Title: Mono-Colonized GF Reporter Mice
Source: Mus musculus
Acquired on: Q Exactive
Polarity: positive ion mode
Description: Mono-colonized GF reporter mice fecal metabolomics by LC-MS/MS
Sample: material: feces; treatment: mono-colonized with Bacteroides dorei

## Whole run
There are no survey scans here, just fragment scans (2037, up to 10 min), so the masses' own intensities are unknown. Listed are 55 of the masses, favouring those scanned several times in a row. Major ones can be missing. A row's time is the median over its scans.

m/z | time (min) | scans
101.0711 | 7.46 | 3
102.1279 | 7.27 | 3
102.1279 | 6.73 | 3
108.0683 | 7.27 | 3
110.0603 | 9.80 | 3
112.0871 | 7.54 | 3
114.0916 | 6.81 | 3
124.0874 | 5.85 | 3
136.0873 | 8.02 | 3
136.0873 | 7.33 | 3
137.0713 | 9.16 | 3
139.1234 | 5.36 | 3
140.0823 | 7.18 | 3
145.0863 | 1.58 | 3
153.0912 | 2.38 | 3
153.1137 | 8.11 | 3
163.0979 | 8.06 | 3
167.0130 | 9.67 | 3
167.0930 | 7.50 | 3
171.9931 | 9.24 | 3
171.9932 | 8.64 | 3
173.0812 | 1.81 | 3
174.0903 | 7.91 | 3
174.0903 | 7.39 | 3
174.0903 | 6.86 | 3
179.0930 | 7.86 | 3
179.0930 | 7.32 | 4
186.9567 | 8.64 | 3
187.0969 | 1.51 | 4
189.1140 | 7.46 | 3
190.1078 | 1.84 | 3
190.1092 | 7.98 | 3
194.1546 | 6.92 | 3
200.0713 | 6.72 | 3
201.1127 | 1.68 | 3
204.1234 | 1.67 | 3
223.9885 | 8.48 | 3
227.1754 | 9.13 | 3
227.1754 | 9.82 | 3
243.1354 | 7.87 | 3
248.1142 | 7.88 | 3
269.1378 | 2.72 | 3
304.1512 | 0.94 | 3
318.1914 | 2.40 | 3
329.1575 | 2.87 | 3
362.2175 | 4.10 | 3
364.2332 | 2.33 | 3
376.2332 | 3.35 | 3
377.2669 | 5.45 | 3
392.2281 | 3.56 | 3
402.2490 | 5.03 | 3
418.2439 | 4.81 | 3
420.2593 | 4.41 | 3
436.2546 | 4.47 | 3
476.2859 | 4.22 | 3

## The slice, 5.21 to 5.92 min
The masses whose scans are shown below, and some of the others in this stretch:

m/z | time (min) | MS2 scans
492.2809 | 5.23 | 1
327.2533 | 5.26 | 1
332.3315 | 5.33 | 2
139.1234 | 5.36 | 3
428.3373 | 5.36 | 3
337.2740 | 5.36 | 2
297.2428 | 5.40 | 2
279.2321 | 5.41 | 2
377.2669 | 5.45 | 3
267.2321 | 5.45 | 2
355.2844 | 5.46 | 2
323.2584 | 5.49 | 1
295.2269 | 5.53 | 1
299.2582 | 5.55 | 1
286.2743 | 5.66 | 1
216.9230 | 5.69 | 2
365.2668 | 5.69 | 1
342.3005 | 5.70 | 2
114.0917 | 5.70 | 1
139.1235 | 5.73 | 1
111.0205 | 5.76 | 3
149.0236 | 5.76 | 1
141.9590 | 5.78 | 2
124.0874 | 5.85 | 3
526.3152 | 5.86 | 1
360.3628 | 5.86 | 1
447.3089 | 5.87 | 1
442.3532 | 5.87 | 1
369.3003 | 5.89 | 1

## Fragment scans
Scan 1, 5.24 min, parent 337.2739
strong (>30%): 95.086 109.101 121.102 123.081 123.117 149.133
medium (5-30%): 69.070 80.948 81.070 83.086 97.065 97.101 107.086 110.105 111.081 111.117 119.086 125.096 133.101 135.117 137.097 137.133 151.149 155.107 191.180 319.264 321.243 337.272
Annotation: Ion formula C21H37O3+; adduct and structure open.
Peak assignments:
  69.070 = C5H9+
  81.070 = C6H9+
  83.086 = C6H11+
  95.086 = C7H11+
  97.065 = C6H9O+
  97.101 = C7H13+
  107.086 = C8H11+
  109.101 = C8H13+
  111.081 = C7H11O+
  111.117 = C8H15+
  119.086 = C9H11+
  123.117 = C9H15+
  125.096 = C8H13O+
  133.101 = C10H13+
  135.117 = C10H15+
  137.133 = C10H17+
  149.133 = C11H17+
  151.149 = C11H19+
  155.107 = C9H15O2+
  191.180 = C14H23+
  319.264 = C21H35O2+
  321.243 = C20H33O3+
  337.272 = C21H37O3+ (precursor)

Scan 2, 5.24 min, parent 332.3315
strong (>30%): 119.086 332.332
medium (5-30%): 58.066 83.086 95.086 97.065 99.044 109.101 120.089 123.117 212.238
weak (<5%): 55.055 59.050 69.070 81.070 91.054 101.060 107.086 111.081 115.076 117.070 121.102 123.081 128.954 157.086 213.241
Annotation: Ion formula C23H42N+; adduct and structure open.
Peak assignments:
  58.066 = C3H8N+
  69.070 = C5H9+
  81.070 = C6H9+
  83.086 = C6H11+
  95.086 = C7H11+
  109.101 = C8H13+
  119.086 = C9H11+
  123.117 = C9H15+
  212.238 = C14H30N+
  332.332 = C23H42N+ (precursor)

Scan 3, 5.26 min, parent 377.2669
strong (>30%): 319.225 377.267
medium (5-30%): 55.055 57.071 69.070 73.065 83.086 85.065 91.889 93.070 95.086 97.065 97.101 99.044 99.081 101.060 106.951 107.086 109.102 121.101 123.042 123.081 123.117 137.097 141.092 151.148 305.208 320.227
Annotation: Likely formula C21H38O4 ([M+Na]+, ion C21H38NaO4+).
Peak assignments:
  55.055 = C4H7+
  57.071 = C4H9+
  69.070 = C5H9+
  73.065 = C4H9O+
  83.086 = C6H11+
  85.065 = C5H9O+
  93.070 = C7H9+
  95.086 = C7H11+
  97.065 = C6H9O+
  97.101 = C7H13+
  99.044 = C5H7O2+
  99.081 = C6H11O+
  101.060 = C5H9O2+
  107.086 = C8H11+
  109.102 = C8H13+
  123.042 = C5H8NaO2+
  123.117 = C9H15+
  141.092 = C8H13O2+
  151.148 = C11H19+
  305.208 = C17H30NaO3+
  319.225 = C18H32NaO3+
  377.267 = C21H38NaO4+ (precursor)

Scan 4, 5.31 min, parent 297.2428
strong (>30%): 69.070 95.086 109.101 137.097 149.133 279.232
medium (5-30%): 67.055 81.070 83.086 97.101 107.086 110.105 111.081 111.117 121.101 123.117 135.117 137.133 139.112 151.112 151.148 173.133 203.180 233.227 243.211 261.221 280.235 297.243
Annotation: Ion formula C18H33O3+; adduct and structure open.
Peak assignments:
  67.055 = C5H7+
  69.070 = C5H9+
  81.070 = C6H9+
  83.086 = C6H11+
  95.086 = C7H11+
  97.101 = C7H13+
  107.086 = C8H11+
  109.101 = C8H13+
  111.081 = C7H11O+
  111.117 = C8H15+
  123.117 = C9H15+
  135.117 = C10H15+
  137.133 = C10H17+
  139.112 = C9H15O+
  149.133 = C11H17+
  151.112 = C10H15O+
  151.148 = C11H19+
  203.180 = C15H23+
  233.227 = C17H29+
  243.211 = C18H27+
  261.221 = C18H29O+
  279.232 = C18H31O2+
  297.243 = C18H33O3+ (precursor)

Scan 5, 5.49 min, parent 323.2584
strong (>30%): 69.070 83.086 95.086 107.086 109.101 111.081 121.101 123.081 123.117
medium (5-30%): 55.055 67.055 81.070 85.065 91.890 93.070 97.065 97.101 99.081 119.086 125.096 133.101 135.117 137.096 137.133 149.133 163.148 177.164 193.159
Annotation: Ion formula C20H35O3+; adduct and structure open.
Peak assignments:
  55.055 = C4H7+
  67.055 = C5H7+
  69.070 = C5H9+
  81.070 = C6H9+
  83.086 = C6H11+
  85.065 = C5H9O+
  93.070 = C7H9+
  95.086 = C7H11+
  97.065 = C6H9O+
  97.101 = C7H13+
  99.081 = C6H11O+
  107.086 = C8H11+
  109.101 = C8H13+
  111.081 = C7H11O+
  119.086 = C9H11+
  123.117 = C9H15+
  125.096 = C8H13O+
  133.101 = C10H13+
  135.117 = C10H15+
  137.133 = C10H17+
  149.133 = C11H17+
  163.148 = C12H19+
  177.164 = C13H21+
  193.159 = C13H21O+

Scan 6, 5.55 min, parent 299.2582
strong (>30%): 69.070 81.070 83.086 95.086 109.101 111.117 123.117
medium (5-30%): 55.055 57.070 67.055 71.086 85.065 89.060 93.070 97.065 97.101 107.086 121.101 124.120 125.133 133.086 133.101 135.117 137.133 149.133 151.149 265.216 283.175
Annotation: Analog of FA 18:2; mass difference +18.0106, +H2O. That gives C18H35O3+. The scaffold is a hypothesis.
Peak assignments:
  57.070 = C4H9+
  67.055 = C5H7+
  69.070 = C5H9+
  71.086 = C5H11+
  81.070 = C6H9+
  83.086 = C6H11+
  85.065 = C5H9O+
  93.070 = C7H9+
  95.086 = C7H11+
  97.065 = C6H9O+
  97.101 = C7H13+
  107.086 = C8H11+
  109.101 = C8H13+
  111.117 = C8H15+
  123.117 = C9H15+
  125.133 = C9H17+
  133.101 = C10H13+
  135.117 = C10H15+
  137.133 = C10H17+
  149.133 = C11H17+
  151.149 = C11H19+

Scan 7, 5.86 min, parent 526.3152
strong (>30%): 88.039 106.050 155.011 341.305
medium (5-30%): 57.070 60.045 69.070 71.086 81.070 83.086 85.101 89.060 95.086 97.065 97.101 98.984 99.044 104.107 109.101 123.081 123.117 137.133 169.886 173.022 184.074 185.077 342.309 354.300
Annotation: A weak lead: LPS 18:0, C24H48NO9P, [M+H]+.
Peak assignments:
  57.070 = C4H9+
  60.045 = C2H6NO+
  69.070 = C5H9+
  71.086 = C5H11+
  81.070 = C6H9+
  83.086 = C6H11+
  85.101 = C6H13+
  88.039 = C3H6NO2+
  89.060 = C4H9O2+
  95.086 = C7H11+
  97.065 = C6H9O+
  97.101 = C7H13+
  98.984 = H4O4P+
  99.044 = C5H7O2+
  104.107 = C5H14NO+
  106.050 = C3H8NO3+
  109.101 = C8H13+
  123.117 = C9H15+
  137.133 = C10H17+
  155.011 = C3H8O5P+
  173.022 = C3H10O6P+
  184.074 = C5H15NO4P+
  341.305 = C21H41O3+
  354.300 = C21H40NO3+

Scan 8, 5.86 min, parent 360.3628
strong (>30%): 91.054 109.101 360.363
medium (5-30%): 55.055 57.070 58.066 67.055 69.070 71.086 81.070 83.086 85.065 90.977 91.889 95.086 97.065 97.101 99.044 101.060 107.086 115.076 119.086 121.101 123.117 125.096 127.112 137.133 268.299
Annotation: Best ion formula, uncertain: C25H46N+.
Peak assignments:
  55.055 = C4H7+
  57.070 = C4H9+
  58.066 = C3H8N+
  67.055 = C5H7+
  69.070 = C5H9+
  71.086 = C5H11+
  81.070 = C6H9+
  83.086 = C6H11+
  91.054 = C7H7+
  95.086 = C7H11+
  97.101 = C7H13+
  107.086 = C8H11+
  109.101 = C8H13+
  119.086 = C9H11+
  123.117 = C9H15+
  137.133 = C10H17+
  268.299 = C18H38N+
  360.363 = C25H46N+ (precursor)

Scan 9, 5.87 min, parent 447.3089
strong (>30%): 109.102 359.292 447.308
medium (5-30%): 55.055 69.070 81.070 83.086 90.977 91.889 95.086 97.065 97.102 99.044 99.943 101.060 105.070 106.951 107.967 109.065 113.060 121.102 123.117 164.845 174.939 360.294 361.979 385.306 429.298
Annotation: Best ion formula, uncertain: C25H44NaO5+.
Peak assignments:
  55.055 = C4H7+
  69.070 = C5H9+
  81.070 = C6H9+
  83.086 = C6H11+
  95.086 = C7H11+
  97.065 = C6H9O+
  97.102 = C7H13+
  99.044 = C5H7O2+
  101.060 = C5H9O2+
  105.070 = C8H9+
  109.065 = C7H9O+
  109.102 = C8H13+
  113.060 = C6H9O2+
  123.117 = C9H15+
  359.292 = C22H40NaO2+
  385.306 = C24H42NaO2+
  429.298 = C25H42NaO4+
  447.308 = C25H44NaO5+ (precursor)

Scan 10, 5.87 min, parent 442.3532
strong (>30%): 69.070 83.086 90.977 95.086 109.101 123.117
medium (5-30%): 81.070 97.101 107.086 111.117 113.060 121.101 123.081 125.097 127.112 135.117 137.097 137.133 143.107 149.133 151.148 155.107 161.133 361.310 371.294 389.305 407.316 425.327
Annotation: Likely formula C25H44O5 ([M+NH4]+, ion C25H48NO5+).
Peak assignments:
  69.070 = C5H9+
  81.070 = C6H9+
  83.086 = C6H11+
  95.086 = C7H11+
  97.101 = C7H13+
  107.086 = C8H11+
  109.101 = C8H13+
  111.117 = C8H15+
  113.060 = C6H9O2+
  123.117 = C9H15+
  125.097 = C8H13O+
  127.112 = C8H15O+
  135.117 = C10H15+
  137.133 = C10H17+
  143.107 = C8H15O2+
  149.133 = C11H17+
  151.148 = C11H19+
  155.107 = C9H15O2+
  161.133 = C12H17+
  361.310 = C24H41O2+
  371.294 = C25H39O2+
  389.305 = C25H41O3+
  407.316 = C25H43O4+
  425.327 = C25H45O5+

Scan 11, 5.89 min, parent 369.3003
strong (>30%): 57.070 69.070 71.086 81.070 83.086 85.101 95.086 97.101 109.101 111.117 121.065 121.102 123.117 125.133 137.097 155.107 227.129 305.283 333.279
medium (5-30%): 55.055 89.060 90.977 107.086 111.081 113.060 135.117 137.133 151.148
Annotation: Likely formula C22H40O4 ([M+H]+, ion C22H41O4+).
Peak assignments:
  55.055 = C4H7+
  57.070 = C4H9+
  69.070 = C5H9+
  71.086 = C5H11+
  81.070 = C6H9+
  83.086 = C6H11+
  85.101 = C6H13+
  95.086 = C7H11+
  97.101 = C7H13+
  107.086 = C8H11+
  109.101 = C8H13+
  111.081 = C7H11O+
  111.117 = C8H15+
  113.060 = C6H9O2+
  121.065 = C8H9O+
  123.117 = C9H15+
  125.133 = C9H17+
  135.117 = C10H15+
  137.133 = C10H17+
  151.148 = C11H19+
  155.107 = C9H15O2+
  227.129 = C12H19O4+
  305.283 = C21H37O+
  333.279 = C22H37O2+

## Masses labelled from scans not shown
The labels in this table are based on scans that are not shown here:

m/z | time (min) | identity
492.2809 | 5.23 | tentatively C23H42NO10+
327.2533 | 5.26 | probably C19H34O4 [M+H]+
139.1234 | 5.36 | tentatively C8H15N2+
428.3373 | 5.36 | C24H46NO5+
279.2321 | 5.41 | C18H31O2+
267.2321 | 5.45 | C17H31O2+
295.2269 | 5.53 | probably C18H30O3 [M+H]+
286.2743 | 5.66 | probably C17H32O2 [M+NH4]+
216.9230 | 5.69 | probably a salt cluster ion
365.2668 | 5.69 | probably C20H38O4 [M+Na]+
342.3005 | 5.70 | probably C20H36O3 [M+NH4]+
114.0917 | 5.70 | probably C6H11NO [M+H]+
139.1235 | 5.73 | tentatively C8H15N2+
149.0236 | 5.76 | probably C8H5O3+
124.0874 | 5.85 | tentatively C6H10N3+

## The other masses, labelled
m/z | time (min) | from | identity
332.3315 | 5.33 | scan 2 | C23H42N+
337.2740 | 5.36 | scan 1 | C21H37O3+
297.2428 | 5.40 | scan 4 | C18H33O3+
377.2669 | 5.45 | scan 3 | probably C21H38O4 [M+Na]+
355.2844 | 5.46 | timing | probably [M+H]+ of the molecule that gives 377.2669 (C21H38O4)
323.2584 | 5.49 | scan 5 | C20H35O3+
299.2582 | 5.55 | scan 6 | C18H35O3+
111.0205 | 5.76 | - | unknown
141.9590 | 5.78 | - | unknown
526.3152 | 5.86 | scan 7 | tentatively LPS 18:0, C24H48NO9P [M+H]+
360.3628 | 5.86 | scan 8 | tentatively C25H46N+
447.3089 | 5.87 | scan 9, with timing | probably [M+Na]+ of the molecule that gives 442.3532 (C25H44O5)
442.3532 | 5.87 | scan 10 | probably C25H44O5 [M+NH4]+
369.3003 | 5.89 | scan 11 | probably C22H40O4 [M+H]+

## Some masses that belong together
- At 5.45 min, 2 masses probably come from one molecule, C21H38O4: 377.2669 [M+Na]+ and 355.2844 [M+H]+.
- At 5.87 min, 2 masses probably come from one molecule, C25H44O5: 442.3532 [M+NH4]+ and 447.3089 [M+Na]+.